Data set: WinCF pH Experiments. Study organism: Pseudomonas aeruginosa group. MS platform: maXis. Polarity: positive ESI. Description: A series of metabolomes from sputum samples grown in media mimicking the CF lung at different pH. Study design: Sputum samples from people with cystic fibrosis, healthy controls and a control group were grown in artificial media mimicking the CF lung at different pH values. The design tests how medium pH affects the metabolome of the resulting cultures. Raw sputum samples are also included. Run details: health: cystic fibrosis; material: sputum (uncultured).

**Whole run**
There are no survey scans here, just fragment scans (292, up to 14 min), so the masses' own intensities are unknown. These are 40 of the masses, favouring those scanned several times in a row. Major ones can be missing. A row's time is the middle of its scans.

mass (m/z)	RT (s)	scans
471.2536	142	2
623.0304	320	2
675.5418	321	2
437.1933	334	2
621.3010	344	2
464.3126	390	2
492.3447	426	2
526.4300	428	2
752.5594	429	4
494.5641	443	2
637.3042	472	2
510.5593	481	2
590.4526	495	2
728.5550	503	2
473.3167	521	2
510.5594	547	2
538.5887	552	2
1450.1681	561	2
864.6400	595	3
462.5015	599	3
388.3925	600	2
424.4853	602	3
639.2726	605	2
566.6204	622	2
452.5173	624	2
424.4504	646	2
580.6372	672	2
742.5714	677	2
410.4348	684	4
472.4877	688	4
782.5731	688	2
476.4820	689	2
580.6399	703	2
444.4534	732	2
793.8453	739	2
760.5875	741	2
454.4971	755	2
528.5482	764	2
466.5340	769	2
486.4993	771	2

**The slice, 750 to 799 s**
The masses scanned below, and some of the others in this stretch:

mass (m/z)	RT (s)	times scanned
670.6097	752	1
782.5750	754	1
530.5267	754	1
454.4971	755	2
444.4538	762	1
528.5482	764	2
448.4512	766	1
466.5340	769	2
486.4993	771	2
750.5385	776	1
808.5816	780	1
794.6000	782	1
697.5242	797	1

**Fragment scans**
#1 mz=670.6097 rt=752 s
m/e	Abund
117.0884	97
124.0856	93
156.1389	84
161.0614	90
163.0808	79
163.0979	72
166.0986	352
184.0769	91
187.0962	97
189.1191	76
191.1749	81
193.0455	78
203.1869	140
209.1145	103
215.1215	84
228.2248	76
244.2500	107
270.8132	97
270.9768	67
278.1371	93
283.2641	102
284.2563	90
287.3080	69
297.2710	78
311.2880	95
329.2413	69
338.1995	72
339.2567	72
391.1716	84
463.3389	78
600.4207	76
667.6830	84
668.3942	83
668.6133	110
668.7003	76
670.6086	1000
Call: Tentative composition C42H81NNaO3+. This ion alone may not settle the call.

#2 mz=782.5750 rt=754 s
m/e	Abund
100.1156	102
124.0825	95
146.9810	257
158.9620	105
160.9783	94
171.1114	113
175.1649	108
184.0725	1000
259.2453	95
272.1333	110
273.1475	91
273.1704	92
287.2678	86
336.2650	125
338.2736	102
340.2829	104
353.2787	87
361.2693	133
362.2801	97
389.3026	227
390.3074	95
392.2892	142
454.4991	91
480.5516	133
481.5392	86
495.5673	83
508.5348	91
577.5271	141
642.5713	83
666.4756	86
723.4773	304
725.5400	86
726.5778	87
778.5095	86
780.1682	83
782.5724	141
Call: A weak lead: PC 36:4, C44H80NO8P, [M+H]+. This scan alone may not settle the call.
Assigned peaks: 782.5724 C44H81NO8P+ precursor | 726.5778 C42H81NO6P+ (C2O2 lost) | 480.5516 C33H70N+ | 454.4991 C30H64NO+ | 392.2892 C24H40O4+• | 389.3026 C25H41O3+ | 362.2801 C19H41NO3P+ | 353.2787 C18H42O4P+ | 340.2829 C20H38NO3+ | 336.2650 C17H39NO3P+ | 273.1704 C14H25O5+

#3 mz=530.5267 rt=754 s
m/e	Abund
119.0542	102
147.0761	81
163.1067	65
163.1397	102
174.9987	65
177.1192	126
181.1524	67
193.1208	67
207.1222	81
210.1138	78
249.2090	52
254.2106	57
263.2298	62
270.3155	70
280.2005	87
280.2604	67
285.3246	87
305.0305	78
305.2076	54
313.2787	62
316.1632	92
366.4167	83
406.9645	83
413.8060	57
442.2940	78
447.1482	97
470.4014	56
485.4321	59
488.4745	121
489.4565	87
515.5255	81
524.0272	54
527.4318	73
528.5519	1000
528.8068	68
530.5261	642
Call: Low-mass fragments fit 163.1067 C6H15N2O3+, 147.0761 C5H11N2O3+. No confident formula. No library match.

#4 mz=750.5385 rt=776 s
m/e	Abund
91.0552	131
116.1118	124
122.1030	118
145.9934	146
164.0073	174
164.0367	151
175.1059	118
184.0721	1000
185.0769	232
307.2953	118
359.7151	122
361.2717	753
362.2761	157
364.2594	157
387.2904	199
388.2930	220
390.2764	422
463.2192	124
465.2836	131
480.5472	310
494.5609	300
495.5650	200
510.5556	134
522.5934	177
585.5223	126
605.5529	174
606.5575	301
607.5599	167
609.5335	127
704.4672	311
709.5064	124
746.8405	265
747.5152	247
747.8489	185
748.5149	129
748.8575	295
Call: Low-mass fragments fit 91.0552 C7H7+. No confident formula. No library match.

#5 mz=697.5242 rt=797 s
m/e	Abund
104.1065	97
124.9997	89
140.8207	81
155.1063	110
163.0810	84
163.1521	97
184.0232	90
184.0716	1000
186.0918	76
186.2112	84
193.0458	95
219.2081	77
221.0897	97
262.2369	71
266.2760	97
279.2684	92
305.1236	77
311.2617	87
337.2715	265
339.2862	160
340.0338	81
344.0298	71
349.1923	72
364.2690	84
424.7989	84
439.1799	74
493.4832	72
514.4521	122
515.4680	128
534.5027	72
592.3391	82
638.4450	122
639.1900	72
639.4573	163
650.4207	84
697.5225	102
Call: Tentative composition C39H74N2O6P+.

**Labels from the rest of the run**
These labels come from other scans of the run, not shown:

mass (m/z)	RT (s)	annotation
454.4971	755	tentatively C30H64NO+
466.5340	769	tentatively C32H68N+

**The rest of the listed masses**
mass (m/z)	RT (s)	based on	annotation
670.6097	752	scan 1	tentatively C42H81NNaO3+
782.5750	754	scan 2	tentatively PC 36:4, C44H80NO8P [M+H]+
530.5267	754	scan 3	not assigned
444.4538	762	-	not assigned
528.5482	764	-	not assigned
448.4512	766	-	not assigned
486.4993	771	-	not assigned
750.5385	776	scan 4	not assigned
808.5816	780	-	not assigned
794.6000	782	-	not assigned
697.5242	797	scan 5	tentatively C39H74N2O6P+